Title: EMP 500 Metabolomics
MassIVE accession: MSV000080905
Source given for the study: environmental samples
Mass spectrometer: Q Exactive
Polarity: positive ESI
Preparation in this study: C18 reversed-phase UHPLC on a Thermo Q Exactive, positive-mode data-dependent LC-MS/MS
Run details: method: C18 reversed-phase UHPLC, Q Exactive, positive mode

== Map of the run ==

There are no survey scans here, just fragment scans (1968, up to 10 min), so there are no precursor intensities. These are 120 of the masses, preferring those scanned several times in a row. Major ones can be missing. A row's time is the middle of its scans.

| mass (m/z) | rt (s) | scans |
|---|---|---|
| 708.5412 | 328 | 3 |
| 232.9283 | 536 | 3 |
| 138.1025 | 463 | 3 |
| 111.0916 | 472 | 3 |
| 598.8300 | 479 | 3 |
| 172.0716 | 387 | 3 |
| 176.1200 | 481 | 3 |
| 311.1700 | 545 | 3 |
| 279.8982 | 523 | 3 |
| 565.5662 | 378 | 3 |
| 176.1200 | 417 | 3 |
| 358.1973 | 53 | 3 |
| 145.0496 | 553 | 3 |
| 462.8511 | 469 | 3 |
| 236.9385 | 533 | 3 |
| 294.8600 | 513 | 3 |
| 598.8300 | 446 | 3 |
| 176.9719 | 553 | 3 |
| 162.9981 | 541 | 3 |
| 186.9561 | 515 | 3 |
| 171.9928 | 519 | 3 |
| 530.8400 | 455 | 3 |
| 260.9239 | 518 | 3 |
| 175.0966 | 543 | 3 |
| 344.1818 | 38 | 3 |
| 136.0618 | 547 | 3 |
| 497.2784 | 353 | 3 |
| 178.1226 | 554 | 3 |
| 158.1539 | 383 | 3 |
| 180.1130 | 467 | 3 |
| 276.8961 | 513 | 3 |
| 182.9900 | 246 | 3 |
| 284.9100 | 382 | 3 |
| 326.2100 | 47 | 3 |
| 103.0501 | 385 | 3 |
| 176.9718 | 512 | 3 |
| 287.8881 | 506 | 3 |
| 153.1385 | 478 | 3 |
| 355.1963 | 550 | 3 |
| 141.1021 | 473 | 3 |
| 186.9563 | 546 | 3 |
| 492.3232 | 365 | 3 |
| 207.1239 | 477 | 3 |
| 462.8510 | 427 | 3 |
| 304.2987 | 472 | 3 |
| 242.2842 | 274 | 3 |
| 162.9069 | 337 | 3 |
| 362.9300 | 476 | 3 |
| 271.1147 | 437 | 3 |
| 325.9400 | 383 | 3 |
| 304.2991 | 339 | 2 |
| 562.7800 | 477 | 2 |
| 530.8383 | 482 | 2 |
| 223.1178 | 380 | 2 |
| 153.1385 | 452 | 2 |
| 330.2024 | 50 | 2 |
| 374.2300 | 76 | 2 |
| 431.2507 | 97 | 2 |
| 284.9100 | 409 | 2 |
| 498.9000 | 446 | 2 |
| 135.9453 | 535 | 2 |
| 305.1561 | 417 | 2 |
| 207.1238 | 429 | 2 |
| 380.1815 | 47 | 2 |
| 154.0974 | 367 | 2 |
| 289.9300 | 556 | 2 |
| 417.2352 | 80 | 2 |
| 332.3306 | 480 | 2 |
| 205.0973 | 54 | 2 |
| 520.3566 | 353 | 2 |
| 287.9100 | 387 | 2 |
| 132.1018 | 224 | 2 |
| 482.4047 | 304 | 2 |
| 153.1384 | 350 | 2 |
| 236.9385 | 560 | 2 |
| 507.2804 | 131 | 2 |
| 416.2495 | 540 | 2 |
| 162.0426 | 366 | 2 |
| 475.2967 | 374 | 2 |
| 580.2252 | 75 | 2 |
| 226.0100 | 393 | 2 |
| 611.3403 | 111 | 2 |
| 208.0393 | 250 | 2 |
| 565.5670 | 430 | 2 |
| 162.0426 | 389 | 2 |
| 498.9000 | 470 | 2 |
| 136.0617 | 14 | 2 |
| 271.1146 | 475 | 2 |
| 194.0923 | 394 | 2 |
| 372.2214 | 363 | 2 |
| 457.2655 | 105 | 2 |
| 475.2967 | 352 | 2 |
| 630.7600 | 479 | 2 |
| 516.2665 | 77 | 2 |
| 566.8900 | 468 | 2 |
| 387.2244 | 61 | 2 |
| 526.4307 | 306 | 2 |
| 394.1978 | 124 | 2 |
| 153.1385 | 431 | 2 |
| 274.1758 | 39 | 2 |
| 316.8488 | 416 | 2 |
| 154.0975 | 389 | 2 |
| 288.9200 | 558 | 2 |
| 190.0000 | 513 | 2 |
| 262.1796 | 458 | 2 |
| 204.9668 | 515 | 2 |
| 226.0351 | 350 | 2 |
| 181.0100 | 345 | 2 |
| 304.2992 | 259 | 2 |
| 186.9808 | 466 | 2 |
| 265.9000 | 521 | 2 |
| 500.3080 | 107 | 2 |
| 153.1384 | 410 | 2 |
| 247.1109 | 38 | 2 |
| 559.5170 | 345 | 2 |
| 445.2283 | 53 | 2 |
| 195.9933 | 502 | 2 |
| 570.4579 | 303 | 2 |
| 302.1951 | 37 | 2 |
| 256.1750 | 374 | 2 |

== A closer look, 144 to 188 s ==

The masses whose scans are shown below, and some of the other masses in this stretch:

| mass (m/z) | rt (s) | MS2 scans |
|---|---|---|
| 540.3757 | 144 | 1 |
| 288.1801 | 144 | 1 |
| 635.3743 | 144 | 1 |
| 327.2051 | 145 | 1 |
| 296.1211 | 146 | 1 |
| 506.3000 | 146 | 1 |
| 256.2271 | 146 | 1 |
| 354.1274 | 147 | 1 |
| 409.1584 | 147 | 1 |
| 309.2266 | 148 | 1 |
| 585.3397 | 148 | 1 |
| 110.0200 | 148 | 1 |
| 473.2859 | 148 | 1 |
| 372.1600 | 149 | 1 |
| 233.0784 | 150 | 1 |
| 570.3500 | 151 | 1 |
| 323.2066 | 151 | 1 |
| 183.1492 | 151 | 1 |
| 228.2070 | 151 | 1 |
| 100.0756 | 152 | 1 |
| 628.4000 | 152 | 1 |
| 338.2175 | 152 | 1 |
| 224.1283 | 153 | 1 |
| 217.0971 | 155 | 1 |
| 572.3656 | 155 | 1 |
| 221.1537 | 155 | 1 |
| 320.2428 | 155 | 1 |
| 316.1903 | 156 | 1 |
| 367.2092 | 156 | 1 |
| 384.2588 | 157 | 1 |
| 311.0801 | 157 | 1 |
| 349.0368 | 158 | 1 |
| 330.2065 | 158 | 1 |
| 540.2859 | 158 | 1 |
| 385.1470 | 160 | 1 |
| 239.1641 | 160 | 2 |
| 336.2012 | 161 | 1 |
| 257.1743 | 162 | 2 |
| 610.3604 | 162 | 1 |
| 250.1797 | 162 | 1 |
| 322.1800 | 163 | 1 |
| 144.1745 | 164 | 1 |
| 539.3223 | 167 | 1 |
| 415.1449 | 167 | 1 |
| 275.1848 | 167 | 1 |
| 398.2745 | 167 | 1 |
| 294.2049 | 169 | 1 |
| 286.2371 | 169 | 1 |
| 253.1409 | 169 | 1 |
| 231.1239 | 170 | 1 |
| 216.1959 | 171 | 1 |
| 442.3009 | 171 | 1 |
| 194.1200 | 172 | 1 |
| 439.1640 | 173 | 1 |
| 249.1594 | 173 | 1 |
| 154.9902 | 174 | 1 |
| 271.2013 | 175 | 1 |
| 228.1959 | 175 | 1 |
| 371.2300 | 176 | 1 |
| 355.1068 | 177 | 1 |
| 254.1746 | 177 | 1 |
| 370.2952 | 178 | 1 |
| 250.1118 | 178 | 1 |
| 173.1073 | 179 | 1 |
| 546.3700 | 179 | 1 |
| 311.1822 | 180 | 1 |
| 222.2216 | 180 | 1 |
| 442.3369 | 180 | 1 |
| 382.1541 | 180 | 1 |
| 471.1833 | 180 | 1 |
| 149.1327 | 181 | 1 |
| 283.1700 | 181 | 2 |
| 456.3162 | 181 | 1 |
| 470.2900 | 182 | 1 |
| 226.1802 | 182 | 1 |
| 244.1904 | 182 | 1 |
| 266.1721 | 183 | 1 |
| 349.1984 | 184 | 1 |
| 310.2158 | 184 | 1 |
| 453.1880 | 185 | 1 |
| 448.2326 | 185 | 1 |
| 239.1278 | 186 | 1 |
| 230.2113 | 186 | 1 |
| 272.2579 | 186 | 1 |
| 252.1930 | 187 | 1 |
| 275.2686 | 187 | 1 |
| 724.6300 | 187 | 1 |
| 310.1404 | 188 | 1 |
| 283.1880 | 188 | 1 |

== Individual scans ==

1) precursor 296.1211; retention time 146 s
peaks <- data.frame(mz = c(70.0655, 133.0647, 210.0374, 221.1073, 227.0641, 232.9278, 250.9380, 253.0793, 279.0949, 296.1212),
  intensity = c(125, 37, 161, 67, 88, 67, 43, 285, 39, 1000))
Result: [M+H]+ of C17H17N3S; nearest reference c1ccc2c(c1)N=C(N1CCNCC1)c1ccccc1S2, or a close isomer.
Peak assignments:
  m/z 70.0655 C4H8N+
  m/z 210.0374 C13H8NS+ loss of C4H10N2
  m/z 221.1073 C15H13N2+ loss of C2H5NS
  m/z 227.0641 C13H11N2S+ loss of C4H7N
  m/z 253.0793 C15H13N2S+ loss of C2H5N
  m/z 279.0949 C17H15N2S+ loss of NH3
  m/z 296.1212 precursor

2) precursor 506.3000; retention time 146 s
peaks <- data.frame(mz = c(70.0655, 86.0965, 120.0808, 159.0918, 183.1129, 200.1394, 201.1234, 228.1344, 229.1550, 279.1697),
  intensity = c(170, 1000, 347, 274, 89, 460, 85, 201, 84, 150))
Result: Ion C25H40N5O6+, likely [M+H]+ of C25H39N5O6; structure open. Confidence 0.90.
Peak assignments:
  m/z 70.0655 C4H8N+
  m/z 86.0965 C5H12N+
  m/z 120.0808 C8H10N+
  m/z 159.0918 C10H11N2+
  m/z 183.1129 C9H15N2O2+
  m/z 200.1394 C9H18N3O2+
  m/z 201.1234 C9H17N2O3+
  m/z 228.1344 C10H18N3O3+
  m/z 229.1550 C11H21N2O3+
  m/z 279.1697 C15H23N2O3+

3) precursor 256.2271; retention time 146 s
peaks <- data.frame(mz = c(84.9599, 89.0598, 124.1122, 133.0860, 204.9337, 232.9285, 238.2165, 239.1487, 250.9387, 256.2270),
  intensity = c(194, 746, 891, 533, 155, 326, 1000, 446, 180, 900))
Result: Composition C15H30NO2+; not identified further. Confidence 0.99.
Peak assignments:
  m/z 124.1122 C8H14N+
  m/z 238.2165 C15H28NO+ loss of H2O
  m/z 256.2270 precursor

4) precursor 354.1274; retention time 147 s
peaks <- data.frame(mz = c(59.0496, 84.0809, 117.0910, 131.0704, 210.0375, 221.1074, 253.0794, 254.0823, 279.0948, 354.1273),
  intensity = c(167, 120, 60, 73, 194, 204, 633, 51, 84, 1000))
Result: Ion C19H20N3O2S+, likely [M+H]+ of C19H19N3O2S; structure open. Confidence 0.93. Likely class: Benzothiazepines.
Peak assignments:
  m/z 59.0496 C3H7O+
  m/z 84.0809 C5H10N+
  m/z 117.0910 C6H13O2+
  m/z 210.0375 C13H8NS+
  m/z 221.1074 C15H13N2+
  m/z 253.0794 C15H13N2S+
  m/z 279.0948 C17H15N2S+ loss of C2H5NO2
  m/z 354.1273 precursor
Ranked candidates for C19H19N3O2S [M+H]+:
  0.22 O=C(O)CN1CCN(C2=Nc3ccccc3Sc3ccccc32)CC1 (in silico)
  0.78 none of these

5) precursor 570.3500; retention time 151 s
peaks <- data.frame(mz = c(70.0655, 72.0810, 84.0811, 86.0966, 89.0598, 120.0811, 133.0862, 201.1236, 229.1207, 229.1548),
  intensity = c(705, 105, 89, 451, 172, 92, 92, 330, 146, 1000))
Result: Ion C27H48N5O8+, likely [M+H]+ of C27H47N5O8; structure open. Confidence 0.93.
Peak assignments:
  m/z 70.0655 C4H8N+
  m/z 72.0810 C4H10N+
  m/z 84.0811 C5H10N+
  m/z 86.0966 C5H12N+
  m/z 120.0811 C8H10N+
  m/z 201.1236 C9H17N2O3+
  m/z 229.1207 C13H15N3O+•
  m/z 229.1548 C11H21N2O3+

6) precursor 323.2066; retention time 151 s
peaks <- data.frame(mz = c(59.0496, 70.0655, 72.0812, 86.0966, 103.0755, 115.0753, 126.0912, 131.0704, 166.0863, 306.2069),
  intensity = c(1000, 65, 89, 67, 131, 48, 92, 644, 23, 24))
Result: Ion C15H31O7+, likely [M+H]+ of C15H30O7; structure open. Confidence 0.96. Likely class: Organooxygen compounds.
Peak assignments:
  m/z 59.0496 C3H7O+
  m/z 103.0755 C5H11O2+
  m/z 115.0753 C6H11O2+
  m/z 131.0704 C6H11O3+
Ranked candidates for C15H30O7 [M+H]+:
  0.16 CC(O)COC(C)COC(C)COC(C)COC(C)C(=O)O (in silico)
  0.03 CC(O)COC(C)COC(C)COC(C)COCCC(=O)O
  0.81 none of these

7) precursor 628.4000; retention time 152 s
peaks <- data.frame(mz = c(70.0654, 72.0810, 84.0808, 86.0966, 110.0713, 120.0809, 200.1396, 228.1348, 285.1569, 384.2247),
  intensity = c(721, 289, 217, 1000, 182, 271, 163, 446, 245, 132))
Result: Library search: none. No formula scored well. By mass alone: 120.0809 C8H10N+, 86.0966 C5H12N+, 84.0808 C5H10N+, 72.0810 C4H10N+, 70.0654 C4H8N+.

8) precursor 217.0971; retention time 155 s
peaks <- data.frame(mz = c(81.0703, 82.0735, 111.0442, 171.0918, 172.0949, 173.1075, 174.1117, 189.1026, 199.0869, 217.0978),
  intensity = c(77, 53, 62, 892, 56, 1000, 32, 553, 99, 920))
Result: Ion C12H13N2O2+, likely [M+H]+ of C12H12N2O2; structure open. Confidence 0.86.
Peak assignments:
  m/z 81.0703 C6H9+
  m/z 111.0442 C6H7O2+
  m/z 171.0918 C11H11N2+ loss of CH2O2
  m/z 173.1075 C11H13N2+ loss of CO2
  m/z 189.1026 C11H13N2O+ loss of CO
  m/z 199.0869 C12H11N2O+ loss of H2O
  m/z 217.0978 precursor

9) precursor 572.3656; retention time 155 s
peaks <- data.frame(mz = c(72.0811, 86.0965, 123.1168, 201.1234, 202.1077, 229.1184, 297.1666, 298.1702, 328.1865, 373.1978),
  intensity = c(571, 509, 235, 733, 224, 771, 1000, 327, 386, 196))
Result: Ion C27H50N5O8+, likely [M+H]+ of C27H49N5O8; structure open. Confidence 0.97. Likely class: Carboxylic acids and derivatives.
Peak assignments:
  m/z 72.0811 C4H10N+
  m/z 86.0965 C5H12N+
  m/z 123.1168 C9H15+
  m/z 201.1234 C9H17N2O3+
  m/z 229.1184 C10H17N2O4+
  m/z 297.1666 C11H25N2O7+
  m/z 328.1865 C15H26N3O5+
  m/z 373.1978 C17H29N2O7+

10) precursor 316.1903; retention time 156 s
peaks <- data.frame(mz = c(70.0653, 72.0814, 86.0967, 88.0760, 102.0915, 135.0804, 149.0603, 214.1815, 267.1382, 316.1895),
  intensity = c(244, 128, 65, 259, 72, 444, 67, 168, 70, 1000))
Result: Composition C19H26NO3+; not identified further. Confidence 1.00.
Peak assignments:
  m/z 135.0804 C9H11O+
  m/z 149.0603 C9H9O2+
  m/z 267.1382 C18H19O2+
  m/z 316.1895 precursor

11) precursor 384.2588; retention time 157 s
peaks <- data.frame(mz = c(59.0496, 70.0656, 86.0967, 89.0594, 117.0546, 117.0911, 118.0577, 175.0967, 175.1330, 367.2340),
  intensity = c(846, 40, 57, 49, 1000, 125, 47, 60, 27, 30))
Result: Ion C17H38NO8+, likely [M+NH4]+ of C17H34O8; structure open. Confidence 0.95.
Peak assignments:
  m/z 59.0496 C3H7O+
  m/z 89.0594 C4H9O2+
  m/z 117.0546 C5H9O3+
  m/z 117.0911 C6H13O2+
  m/z 175.0967 C8H15O4+

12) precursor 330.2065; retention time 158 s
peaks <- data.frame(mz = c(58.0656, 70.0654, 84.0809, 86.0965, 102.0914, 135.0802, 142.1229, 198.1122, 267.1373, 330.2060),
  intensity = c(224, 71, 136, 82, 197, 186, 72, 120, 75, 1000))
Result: Ion C20H28NO3+, likely [M+H]+ of C20H27NO3; structure open. Confidence 0.93.
Peak assignments:
  m/z 58.0656 C3H8N+
  m/z 70.0654 C4H8N+
  m/z 84.0809 C5H10N+
  m/z 86.0965 C5H12N+
  m/z 102.0914 C5H12NO+
  m/z 135.0802 C9H11O+
  m/z 142.1229 C8H16NO+
  m/z 198.1122 C10H16NO3+
  m/z 267.1373 C18H19O2+
  m/z 330.2060 precursor
Ranked candidates for C20H27NO3 [M+H]+:
  0.48 CN(C)CC(O)COc1ccc(C(C)(C)c2ccc(O)cc2)cc1
  0.20 COc1cccc(CCc2ccccc2OCC(O)CN(C)C)c1
  0.32 none of these

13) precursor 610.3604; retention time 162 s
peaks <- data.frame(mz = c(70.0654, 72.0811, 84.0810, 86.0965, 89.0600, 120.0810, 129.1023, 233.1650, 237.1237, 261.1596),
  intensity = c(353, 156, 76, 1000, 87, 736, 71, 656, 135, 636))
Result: Ion C33H48N5O6+, likely [M+NH4]+ of C33H44N4O6; structure open. Another ion of the same compound would help confirm this. Confidence 0.72.
Peak assignments:
  m/z 70.0654 C4H8N+
  m/z 72.0811 C4H10N+
  m/z 84.0810 C5H10N+
  m/z 86.0965 C5H12N+
  m/z 120.0810 C8H10N+
  m/z 129.1023 C6H13N2O+
  m/z 233.1650 C14H21N2O+
  m/z 237.1237 C12H17N2O3+
  m/z 261.1596 C15H21N2O2+

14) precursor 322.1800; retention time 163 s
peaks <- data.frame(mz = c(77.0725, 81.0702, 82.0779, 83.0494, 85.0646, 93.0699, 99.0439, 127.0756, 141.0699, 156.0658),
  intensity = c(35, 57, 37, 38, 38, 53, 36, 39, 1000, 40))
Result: Best ion formula, uncertain: C21H24NO2+. Confidence 0.74. Likely class: Naphthalenes.
Peak assignments:
  m/z 81.0702 C6H9+
  m/z 93.0699 C7H9+
  m/z 141.0699 C11H9+

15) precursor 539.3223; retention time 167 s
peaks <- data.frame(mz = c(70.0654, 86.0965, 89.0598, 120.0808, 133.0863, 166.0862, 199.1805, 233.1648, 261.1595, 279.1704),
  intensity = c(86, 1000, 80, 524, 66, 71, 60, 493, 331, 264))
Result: Composition C30H43N4O5+; not identified further. Confidence 1.00. Likely class: Polypeptides.
Peak assignments:
  m/z 70.0654 C4H8N+
  m/z 86.0965 C5H12N+
  m/z 120.0808 C8H10N+
  m/z 166.0862 C9H12NO2+
  m/z 199.1805 C11H23N2O+
  m/z 233.1648 C14H21N2O+
  m/z 261.1595 C15H21N2O2+
  m/z 279.1704 C15H23N2O3+

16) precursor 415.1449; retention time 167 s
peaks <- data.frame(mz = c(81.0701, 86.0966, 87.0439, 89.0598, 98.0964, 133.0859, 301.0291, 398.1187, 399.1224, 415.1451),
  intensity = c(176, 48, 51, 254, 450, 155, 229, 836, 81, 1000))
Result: Formula C17H20F6N2O3, ion [M+H]+. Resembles flecainide (O=C(NCC1CCCCN1)c1cc(OCC(F)(F)F)ccc1OCC(F)(F)F) but not peak for peak; possibly an isomer.
Peak assignments:
  m/z 81.0701 C6H9+
  m/z 98.0964 C6H12N+
  m/z 301.0291 C11H7F6O3+
  m/z 398.1187 C17H18F6NO3+ loss of NH3
  m/z 415.1451 precursor

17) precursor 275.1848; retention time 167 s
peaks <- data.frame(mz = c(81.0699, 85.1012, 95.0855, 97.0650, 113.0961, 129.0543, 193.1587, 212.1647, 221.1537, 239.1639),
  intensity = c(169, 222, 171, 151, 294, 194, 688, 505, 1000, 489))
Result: Ion C14H27O5+, likely [M+H]+ of C14H26O5; structure open. Confidence 0.97.
Peak assignments:
  m/z 81.0699 C6H9+
  m/z 85.1012 C6H13+
  m/z 95.0855 C7H11+
  m/z 97.0650 C6H9O+
  m/z 113.0961 C7H13O+
  m/z 129.0543 C6H9O3+
  m/z 193.1587 C13H21O+
  m/z 221.1537 C14H21O2+ loss of 3 H2O
  m/z 239.1639 C14H23O3+ loss of 2 H2O

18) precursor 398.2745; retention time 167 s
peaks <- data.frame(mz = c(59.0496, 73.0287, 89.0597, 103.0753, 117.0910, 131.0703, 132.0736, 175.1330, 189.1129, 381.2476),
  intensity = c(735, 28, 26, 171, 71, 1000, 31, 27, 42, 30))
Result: Ion C18H40NO8+, likely [M+NH4]+ of C18H36O8; structure open. Confidence 0.99. Likely class: Organooxygen compounds.
Peak assignments:
  m/z 59.0496 C3H7O+
  m/z 103.0753 C5H11O2+
  m/z 117.0910 C6H13O2+
  m/z 131.0703 C6H11O3+
  m/z 189.1129 C9H17O4+
Ranked candidates for C18H36O8 [M+NH4]+:
  0.20 CC(O)COC(C)COC(C)COC(C)COC(C)COC(C)C(=O)O (in silico)
  0.03 CC(O)COC(C)COC(C)COC(C)C(=O)OC(C)COC(C)CO
  0.77 none of these

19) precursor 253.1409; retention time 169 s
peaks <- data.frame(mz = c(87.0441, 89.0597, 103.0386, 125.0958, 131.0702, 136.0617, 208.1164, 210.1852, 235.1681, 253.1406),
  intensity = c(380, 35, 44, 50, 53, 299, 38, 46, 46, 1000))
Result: Best ion formula, uncertain: C12H22NaO4+. The call may need more than this one scan. Confidence 0.60.
Peak assignments:
  m/z 87.0441 C4H7O2+
  m/z 89.0597 C4H9O2+
  m/z 103.0386 C4H7O3+
  m/z 125.0958 C8H13O+
  m/z 131.0702 C6H11O3+
  m/z 253.1406 precursor

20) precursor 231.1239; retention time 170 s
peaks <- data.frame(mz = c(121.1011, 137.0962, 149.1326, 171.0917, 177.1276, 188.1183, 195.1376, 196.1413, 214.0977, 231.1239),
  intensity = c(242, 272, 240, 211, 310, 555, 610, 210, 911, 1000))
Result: Best ion formula, uncertain: C11H19O5+. The call may need more than this one scan.

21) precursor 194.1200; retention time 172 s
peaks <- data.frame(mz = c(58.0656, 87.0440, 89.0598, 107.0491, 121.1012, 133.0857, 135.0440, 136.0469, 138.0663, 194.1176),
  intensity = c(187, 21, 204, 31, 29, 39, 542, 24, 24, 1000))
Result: Ion C11H16NO2+, likely [M+H]+ of C11H15NO2; structure open. Confidence 0.82.
Peak assignments:
  m/z 58.0656 C3H8N+
  m/z 107.0491 C7H7O+ loss of C4H9NO
  m/z 121.1012 C9H13+ loss of C2H3NO2
  m/z 135.0440 C8H7O2+ loss of C3H9N
  m/z 194.1176 precursor
Ranked candidates for C11H15NO2 [M+H]+:
  0.20 Butyl 4-aminobenzoate, CCCCOC(=O)c1ccc(N)cc1
  0.04 pentyl pyridine-4-carboxylate, CCCCCOC(=O)c1ccncc1
  0.76 none of these

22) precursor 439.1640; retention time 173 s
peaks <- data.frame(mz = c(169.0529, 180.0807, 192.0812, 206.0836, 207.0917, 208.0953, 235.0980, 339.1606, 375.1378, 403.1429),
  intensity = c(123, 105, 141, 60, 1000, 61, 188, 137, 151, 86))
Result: Ion C22H24ClN6O2+, likely [M+H]+ of C22H23ClN6O2; structure open. Confidence 0.99. Likely class: Azoles.
Peak assignments:
  m/z 169.0529 C8H10ClN2+
  m/z 180.0807 C13H10N+
  m/z 192.0812 C14H10N+
  m/z 207.0917 C14H11N2+
  m/z 235.0980 C14H11N4+
  m/z 403.1429 C22H20ClN6+ loss of 2 H2O
Ranked candidates for C22H23ClN6O2 [M+H]+:
  0.16 CCCC(O)c1nc(Cl)c(CO)n1Cc1ccc(-c2ccccc2-c2nn[nH]n2)cc1
  0.14 CC(O)CCc1nc(Cl)c(CO)n1Cc1ccc(-c2ccccc2-c2nn[nH]n2)cc1
  0.70 none of these

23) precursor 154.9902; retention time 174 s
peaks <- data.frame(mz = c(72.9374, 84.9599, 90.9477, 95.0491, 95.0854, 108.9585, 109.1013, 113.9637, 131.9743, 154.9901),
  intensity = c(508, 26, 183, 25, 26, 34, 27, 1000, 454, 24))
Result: Reads as inorganic or metal-containing ion. Confidence 0.80.

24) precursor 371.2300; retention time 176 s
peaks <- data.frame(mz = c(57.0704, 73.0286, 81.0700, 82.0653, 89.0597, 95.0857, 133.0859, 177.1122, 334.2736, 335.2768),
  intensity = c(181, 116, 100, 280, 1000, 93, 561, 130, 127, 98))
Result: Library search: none. No formula scored well. By mass alone: 95.0857 C7H11+, 89.0597 C4H9O2+, 82.0653 C5H8N+, 81.0700 C6H9+, 73.0286 C3H5O2+, 57.0704 C4H9+.

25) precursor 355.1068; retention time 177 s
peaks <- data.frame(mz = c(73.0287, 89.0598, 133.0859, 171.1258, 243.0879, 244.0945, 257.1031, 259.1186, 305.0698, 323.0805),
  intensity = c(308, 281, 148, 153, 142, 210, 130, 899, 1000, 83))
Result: Best ion formula, uncertain: C14H19N4O5S+. Confidence 0.69.
Peak assignments:
  m/z 73.0287 C3H5O2+
  m/z 89.0598 C4H9O2+
  m/z 133.0859 C6H13O3+
  m/z 243.0879 C12H11N4O2+
  m/z 244.0945 C12H12N4O2+•
  m/z 257.1031 C13H13N4O2+
  m/z 259.1186 C13H15N4O2+ loss of CH4O3S
  m/z 305.0698 C13H13N4O3S+
  m/z 323.0805 C13H15N4O4S+ loss of CH4O

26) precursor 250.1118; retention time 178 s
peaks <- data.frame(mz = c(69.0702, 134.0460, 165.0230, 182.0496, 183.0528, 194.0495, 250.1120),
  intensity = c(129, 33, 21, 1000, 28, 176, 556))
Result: Composition C11H16N5S+; not identified further. Confidence 1.00.
Peak assignments:
  m/z 69.0702 C5H9+
  m/z 182.0496 C6H8N5S+ loss of C5H8
  m/z 194.0495 C7H8N5S+ loss of C4H8
  m/z 250.1120 precursor

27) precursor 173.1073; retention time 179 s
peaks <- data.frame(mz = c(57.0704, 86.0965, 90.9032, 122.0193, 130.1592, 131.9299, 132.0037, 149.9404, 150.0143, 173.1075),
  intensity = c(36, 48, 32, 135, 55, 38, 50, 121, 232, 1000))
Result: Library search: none. No formula scored well. By mass alone: 57.0704 C4H9+.

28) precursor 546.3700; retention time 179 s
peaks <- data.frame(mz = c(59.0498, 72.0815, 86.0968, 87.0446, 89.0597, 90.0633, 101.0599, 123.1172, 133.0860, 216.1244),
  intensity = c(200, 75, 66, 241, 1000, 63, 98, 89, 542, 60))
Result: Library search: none. No formula scored well. By mass alone: 123.1172 C9H15+, 89.0597 C4H9O2+, 87.0446 C4H7O2+, 86.0968 C5H12N+, 72.0815 C4H10N+, 59.0498 C3H7O+.

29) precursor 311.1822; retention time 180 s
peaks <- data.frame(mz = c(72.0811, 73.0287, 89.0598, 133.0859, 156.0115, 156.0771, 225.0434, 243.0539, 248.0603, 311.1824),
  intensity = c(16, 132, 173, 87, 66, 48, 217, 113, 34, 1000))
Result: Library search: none. No formula scored well. By mass alone: 89.0598 C4H9O2+, 73.0287 C3H5O2+, 72.0811 C4H10N+.

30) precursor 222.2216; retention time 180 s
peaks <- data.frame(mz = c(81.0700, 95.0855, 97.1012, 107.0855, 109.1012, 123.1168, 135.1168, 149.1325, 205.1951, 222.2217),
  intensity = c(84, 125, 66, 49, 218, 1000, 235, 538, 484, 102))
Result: Composition C15H28N+; not identified further. Confidence 1.00.
Peak assignments:
  m/z 81.0700 C6H9+
  m/z 95.0855 C7H11+
  m/z 97.1012 C7H13+
  m/z 107.0855 C8H11+
  m/z 109.1012 C8H13+
  m/z 123.1168 C9H15+ loss of C6H13N
  m/z 135.1168 C10H15+ loss of C5H13N
  m/z 149.1325 C11H17+ loss of C4H11N
  m/z 205.1951 C15H25+ loss of NH3
  m/z 222.2217 precursor

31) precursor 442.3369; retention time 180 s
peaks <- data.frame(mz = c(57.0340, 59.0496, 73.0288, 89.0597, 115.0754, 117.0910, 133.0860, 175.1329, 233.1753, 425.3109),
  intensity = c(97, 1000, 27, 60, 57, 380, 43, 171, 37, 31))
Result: Likely PPG (7), CC(O)COC(C)COC(C)COC(C)COC(C)COC(C)COC(C)CO (C21H44O8, [M+NH4]+). Confidence 0.86.
Peak assignments:
  m/z 57.0340 C3H5O+
  m/z 59.0496 C3H7O+
  m/z 89.0597 C4H9O2+ (*COC(C)CO)
  m/z 115.0754 C6H11O2+
  m/z 117.0910 C6H13O2+
  m/z 133.0860 C6H13O3+
  m/z 175.1329 C9H19O3+
Ranked candidates for C21H44O8 [M+NH4]+:
  0.86 PPG (7), CC(O)COC(C)COC(C)COC(C)COC(C)COC(C)COC(C)CO
  0.03 CC(O)COCC(C)OCC(C)OCC(C)OCC(C)OCC(C)OCC(C)O
  0.11 none of these

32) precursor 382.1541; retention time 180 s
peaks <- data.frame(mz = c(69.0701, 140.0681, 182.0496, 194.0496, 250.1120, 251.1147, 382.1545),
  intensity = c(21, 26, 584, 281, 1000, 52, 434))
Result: Likely CSc1nc(NCC=C(C)C)c2ncn(C3OC(CO)C(O)C3O)c2n1 (C16H23N5O4S, [M+H]+). Confidence 0.77. Likely class: Purine nucleosides.
Peak assignments:
  m/z 182.0496 C6H8N5S+
  m/z 194.0496 C7H8N5S+
  m/z 250.1120 C11H16N5S+ (*n1cnc2c(NCC=C(C)C)nc(SC)nc21)
  m/z 382.1545 precursor
Ranked candidates for C16H23N5O4S [M+H]+:
  0.77 CSc1nc(NCC=C(C)C)c2ncn(C3OC(CO)C(O)C3O)c2n1
  0.23 none of these

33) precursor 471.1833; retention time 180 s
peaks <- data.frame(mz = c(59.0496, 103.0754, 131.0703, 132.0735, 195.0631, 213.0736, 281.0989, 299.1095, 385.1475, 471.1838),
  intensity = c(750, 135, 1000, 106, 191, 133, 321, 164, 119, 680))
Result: Ion C20H32NaO11+, likely [M+Na]+ of C20H32O11; structure open. A better scan would help confirm this. Confidence 0.92.
Peak assignments:
  m/z 59.0496 C3H7O+
  m/z 103.0754 C5H11O2+
  m/z 131.0703 C6H11O3+
  m/z 195.0631 C8H12NaO4+
  m/z 213.0736 C8H14NaO5+
  m/z 281.0989 C12H18NaO6+
  m/z 299.1095 C12H20NaO7+
  m/z 471.1838 precursor
Ranked candidates for C20H32O11 [M+Na]+:
  0.34 CC(O)CC(=O)OC(C)CC(=O)OC(C)CC(=O)OC(C)CC(=O)OC(C)CC(=O)O
  0.03 COCOC(C=CC(=O)O)C(C)OC(=O)C=CC(OCOC)C(C)OC(=O)CC(C)O
  0.63 none of these

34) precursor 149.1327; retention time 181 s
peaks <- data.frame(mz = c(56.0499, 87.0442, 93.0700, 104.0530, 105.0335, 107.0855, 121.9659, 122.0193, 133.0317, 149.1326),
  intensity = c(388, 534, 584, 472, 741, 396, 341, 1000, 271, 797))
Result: Composition C11H17+; not identified further. A better scan would help confirm this. Much of the strong signal is not assigned to this ion.

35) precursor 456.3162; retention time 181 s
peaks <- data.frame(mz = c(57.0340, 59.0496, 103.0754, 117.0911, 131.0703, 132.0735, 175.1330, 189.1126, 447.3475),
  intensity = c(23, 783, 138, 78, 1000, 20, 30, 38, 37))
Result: Ion C21H46NO9+, likely [M+NH4]+ of C21H42O9; structure open. Confidence 0.99.
Peak assignments:
  m/z 59.0496 C3H7O+
  m/z 103.0754 C5H11O2+
  m/z 117.0911 C6H13O2+
  m/z 131.0703 C6H11O3+
Ranked candidates for C21H42O9 [M+NH4]+:
  0.15 CC(O)COC(C)COC(C)COC(C)COC(C)COC(C)COC(C)C(=O)O (in silico)
  0.05 CC(O)COC(C)COC(C)COC(C)COC(C)COC(C)COCCC(=O)O
  0.80 none of these

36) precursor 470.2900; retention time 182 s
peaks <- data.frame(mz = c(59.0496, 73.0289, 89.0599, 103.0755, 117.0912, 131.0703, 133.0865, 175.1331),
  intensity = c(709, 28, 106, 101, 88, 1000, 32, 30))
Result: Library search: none. Formula candidates: C28H40NO5+ 0.71. Assuming C28H40NO5+: assigned ions: 131.0703 C6H11O3+, 117.0912 C6H13O2+, 103.0755 C5H11O2+, 59.0496 C3H7O+.

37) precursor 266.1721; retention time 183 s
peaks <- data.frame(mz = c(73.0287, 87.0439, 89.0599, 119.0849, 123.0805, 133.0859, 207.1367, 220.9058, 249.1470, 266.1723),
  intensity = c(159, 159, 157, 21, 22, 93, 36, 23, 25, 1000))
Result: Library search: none. Formula candidates: C13H25NNaO3+ 0.13. Losses from the precursor: NH3 to 249.1470. By mass alone: 89.0599 C4H9O2+, 87.0439 C4H7O2+, 73.0287 C3H5O2+.

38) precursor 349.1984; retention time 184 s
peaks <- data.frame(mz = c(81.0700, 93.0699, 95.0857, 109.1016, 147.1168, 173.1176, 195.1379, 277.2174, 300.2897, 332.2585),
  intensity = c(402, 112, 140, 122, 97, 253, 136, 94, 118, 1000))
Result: Best ion formula, uncertain: C20H29O5+. A better scan would help confirm this. Confidence 0.64.
Peak assignments:
  m/z 81.0700 C6H9+
  m/z 93.0699 C7H9+
  m/z 95.0857 C7H11+
  m/z 109.1016 C8H13+
  m/z 147.1168 C11H15+
  m/z 173.1176 C9H17O3+
  m/z 195.1379 C12H19O2+
  m/z 277.2174 C18H29O2+ loss of C2O3

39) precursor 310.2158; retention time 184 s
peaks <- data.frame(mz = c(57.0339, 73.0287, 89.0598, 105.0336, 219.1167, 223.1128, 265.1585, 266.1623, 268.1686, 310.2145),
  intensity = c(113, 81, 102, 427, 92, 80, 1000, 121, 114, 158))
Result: [M+H]+ of C21H27NO; best candidate, uncertain: Methadone, CCC(=O)C(CC(C)N(C)C)(c1ccccc1)c1ccccc1. Confidence 0.56.
Peak assignments:
  m/z 57.0339 C3H5O+
  m/z 105.0336 C7H5O+
  m/z 223.1128 C16H15O+ loss of C5H13N
  m/z 265.1585 C19H21O+ loss of C2H7N
  m/z 268.1686 C18H22NO+ loss of C3H6
  m/z 310.2145 precursor
Ranked candidates for C21H27NO [M+H]+:
  0.56 Methadone, CCC(=O)C(CC(C)N(C)C)(c1ccccc1)c1ccccc1
  0.23 Isomethadone, CCC(=O)C(c1ccccc1)(c1ccccc1)C(C)CN(C)C
  0.21 none of these

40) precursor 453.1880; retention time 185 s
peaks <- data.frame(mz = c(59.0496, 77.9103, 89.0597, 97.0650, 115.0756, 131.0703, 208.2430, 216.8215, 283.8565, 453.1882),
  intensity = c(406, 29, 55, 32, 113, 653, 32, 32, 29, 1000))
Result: Best ion formula, uncertain: C24H30NaO7+. A better scan would help confirm this. Confidence 0.75.
Peak assignments:
  m/z 59.0496 C3H7O+
  m/z 97.0650 C6H9O+
  m/z 115.0756 C6H11O2+
  m/z 131.0703 C6H11O3+
  m/z 453.1882 precursor

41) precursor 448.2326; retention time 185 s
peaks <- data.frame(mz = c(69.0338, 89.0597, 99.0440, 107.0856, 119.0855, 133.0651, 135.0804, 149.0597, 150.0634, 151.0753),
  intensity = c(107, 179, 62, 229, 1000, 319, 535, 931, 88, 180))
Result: Best ion formula, uncertain: C24H34NO7+. Confidence 0.68.
Peak assignments:
  m/z 69.0338 C4H5O+
  m/z 99.0440 C5H7O2+
  m/z 107.0856 C8H11+
  m/z 119.0855 C9H11+
  m/z 133.0651 C9H9O+
  m/z 135.0804 C9H11O+
  m/z 149.0597 C9H9O2+
  m/z 151.0753 C9H11O2+

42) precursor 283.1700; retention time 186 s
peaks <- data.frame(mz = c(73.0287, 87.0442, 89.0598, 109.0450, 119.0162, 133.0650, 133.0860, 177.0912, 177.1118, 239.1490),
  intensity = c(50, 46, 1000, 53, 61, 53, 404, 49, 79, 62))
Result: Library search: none. No formula scored well. By mass alone: 89.0598 C4H9O2+, 73.0287 C3H5O2+.

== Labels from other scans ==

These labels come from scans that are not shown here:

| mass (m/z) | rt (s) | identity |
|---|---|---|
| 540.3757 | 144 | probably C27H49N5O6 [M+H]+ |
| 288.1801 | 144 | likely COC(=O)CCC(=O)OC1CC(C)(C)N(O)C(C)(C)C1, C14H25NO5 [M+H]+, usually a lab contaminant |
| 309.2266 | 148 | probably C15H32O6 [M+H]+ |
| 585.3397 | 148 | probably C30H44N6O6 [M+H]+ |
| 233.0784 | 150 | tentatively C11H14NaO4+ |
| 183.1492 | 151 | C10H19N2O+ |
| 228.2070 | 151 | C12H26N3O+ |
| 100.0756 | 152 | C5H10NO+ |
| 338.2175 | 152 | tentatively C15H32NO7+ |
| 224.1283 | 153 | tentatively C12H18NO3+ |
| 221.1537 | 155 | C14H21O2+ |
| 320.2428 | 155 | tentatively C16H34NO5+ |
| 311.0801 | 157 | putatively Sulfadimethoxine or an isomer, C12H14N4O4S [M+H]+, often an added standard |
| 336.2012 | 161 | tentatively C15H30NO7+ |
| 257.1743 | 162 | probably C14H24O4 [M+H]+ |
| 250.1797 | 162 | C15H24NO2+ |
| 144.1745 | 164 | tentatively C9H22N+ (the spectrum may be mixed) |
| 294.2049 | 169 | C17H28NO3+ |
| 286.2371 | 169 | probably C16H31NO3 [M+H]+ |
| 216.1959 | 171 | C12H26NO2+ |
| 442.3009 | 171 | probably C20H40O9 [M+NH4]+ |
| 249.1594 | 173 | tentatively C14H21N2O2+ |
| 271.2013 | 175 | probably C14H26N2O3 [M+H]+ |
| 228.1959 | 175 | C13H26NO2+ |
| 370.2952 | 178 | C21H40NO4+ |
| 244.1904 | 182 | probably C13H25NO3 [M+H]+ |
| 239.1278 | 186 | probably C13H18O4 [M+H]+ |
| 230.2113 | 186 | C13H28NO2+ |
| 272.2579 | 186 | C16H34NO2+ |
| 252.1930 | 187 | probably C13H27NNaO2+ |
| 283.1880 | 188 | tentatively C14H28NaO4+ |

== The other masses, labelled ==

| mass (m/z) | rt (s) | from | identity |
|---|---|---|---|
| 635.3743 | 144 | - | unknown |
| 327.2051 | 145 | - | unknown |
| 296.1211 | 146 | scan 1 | tentatively c1ccc2c(c1)N=C(N1CCNCC1)c1ccccc1S2 or an isomer, C17H17N3S [M+H]+ |
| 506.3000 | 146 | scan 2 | probably C25H39N5O6 [M+H]+ |
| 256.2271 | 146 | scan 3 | C15H30NO2+ |
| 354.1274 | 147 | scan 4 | probably C19H19N3O2S [M+H]+ |
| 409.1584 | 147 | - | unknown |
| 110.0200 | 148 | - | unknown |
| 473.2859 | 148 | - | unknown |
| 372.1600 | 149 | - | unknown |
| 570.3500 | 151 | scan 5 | probably C27H47N5O8 [M+H]+ |
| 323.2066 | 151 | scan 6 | probably C15H30O7 [M+H]+ |
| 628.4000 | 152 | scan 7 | unknown |
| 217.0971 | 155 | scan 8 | probably C12H12N2O2 [M+H]+ |
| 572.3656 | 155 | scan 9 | probably C27H49N5O8 [M+H]+ |
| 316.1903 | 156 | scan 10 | C19H26NO3+ |
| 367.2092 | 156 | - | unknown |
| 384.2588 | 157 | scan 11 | probably C17H34O8 [M+NH4]+ |
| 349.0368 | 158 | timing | probably [M+K]+ of the molecule that gives 311.0801 (putatively Sulfadimethoxine or an isomer), often an added standard |
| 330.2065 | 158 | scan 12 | probably C20H27NO3 [M+H]+ |
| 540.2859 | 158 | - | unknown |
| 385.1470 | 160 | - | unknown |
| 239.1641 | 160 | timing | probably [M+H-H2O]+ of the molecule that gives 257.1743 (C14H24O4) |
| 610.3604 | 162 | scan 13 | probably C33H44N4O6 [M+NH4]+ |
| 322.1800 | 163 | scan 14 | tentatively C21H24NO2+ |
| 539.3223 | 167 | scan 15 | C30H43N4O5+ |
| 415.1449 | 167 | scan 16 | tentatively flecainide or an isomer, C17H20F6N2O3 [M+H]+ |
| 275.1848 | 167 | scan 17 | probably C14H26O5 [M+H]+ |
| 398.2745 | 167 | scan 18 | probably C18H36O8 [M+NH4]+ |
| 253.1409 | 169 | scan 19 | tentatively C12H22NaO4+ |
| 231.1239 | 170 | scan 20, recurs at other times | tentatively C11H19O5+ (perhaps background, or a peak's tail) |
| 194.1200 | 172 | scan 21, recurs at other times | probably C11H15NO2 [M+H]+ (perhaps background, or a peak's tail) |
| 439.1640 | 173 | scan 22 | probably C22H23ClN6O2 [M+H]+ |
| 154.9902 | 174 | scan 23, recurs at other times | probably an inorganic or metal-containing ion (perhaps background, or a peak's tail) |
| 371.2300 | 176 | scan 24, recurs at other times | unknown (perhaps background, or a peak's tail) |
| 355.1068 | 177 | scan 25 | tentatively C14H19N4O5S+ |
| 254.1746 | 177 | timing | probably [M+H-NH3]+ of the molecule that gives 271.2013 (C14H26N2O3) |
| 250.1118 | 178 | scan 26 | C11H16N5S+ |
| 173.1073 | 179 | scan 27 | unknown |
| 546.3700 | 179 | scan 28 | unknown |
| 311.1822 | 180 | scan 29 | unknown |
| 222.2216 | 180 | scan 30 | C15H28N+ |
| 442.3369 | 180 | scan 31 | likely PPG (7), C21H44O8 [M+NH4]+, usually a lab contaminant |
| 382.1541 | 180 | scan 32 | likely CSc1nc(NCC=C(C)C)c2ncn(C3OC(CO)C(O)C3O)c2n1, C16H23N5O4S [M+H]+ |
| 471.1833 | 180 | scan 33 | probably C20H32O11 [M+Na]+ |
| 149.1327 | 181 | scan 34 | probably C11H17+ (the spectrum may be mixed) |
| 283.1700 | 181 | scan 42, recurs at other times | unknown (perhaps background, or a peak's tail) |
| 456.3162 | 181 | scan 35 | probably C21H42O9 [M+NH4]+ |
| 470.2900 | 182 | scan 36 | unknown |
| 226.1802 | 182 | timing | probably [M+H-H2O]+ of the molecule that gives 244.1904 (C13H25NO3) |
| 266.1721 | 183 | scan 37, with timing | probably [M+Na]+ of the molecule that gives 244.1904 (C13H25NO3) |
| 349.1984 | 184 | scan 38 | tentatively C20H29O5+ |
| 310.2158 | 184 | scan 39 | tentatively Methadone, C21H27NO [M+H]+ |
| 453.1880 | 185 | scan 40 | tentatively C24H30NaO7+ |
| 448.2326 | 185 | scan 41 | tentatively C24H34NO7+ |
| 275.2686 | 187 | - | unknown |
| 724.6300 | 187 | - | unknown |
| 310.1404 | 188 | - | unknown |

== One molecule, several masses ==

- At 157 s, 2 masses probably come from one molecule, putatively Sulfadimethoxine or an isomer (C12H14N4O4S), often an added standard: 311.0801 [M+H]+ and 349.0368 [M+K]+.
- At 162 s, 2 masses probably come from one molecule, C14H24O4: 257.1743 [M+H]+ and 239.1641 [M+H-H2O]+.
- At 175 s, 2 masses probably come from one molecule, C14H26N2O3: 271.2013 [M+H]+ and 254.1746 [M+H-NH3]+.
- At 182 s, 3 masses probably come from one molecule, C13H25NO3: 244.1904 [M+H]+, 266.1721 [M+Na]+ and 226.1802 [M+H-H2O]+.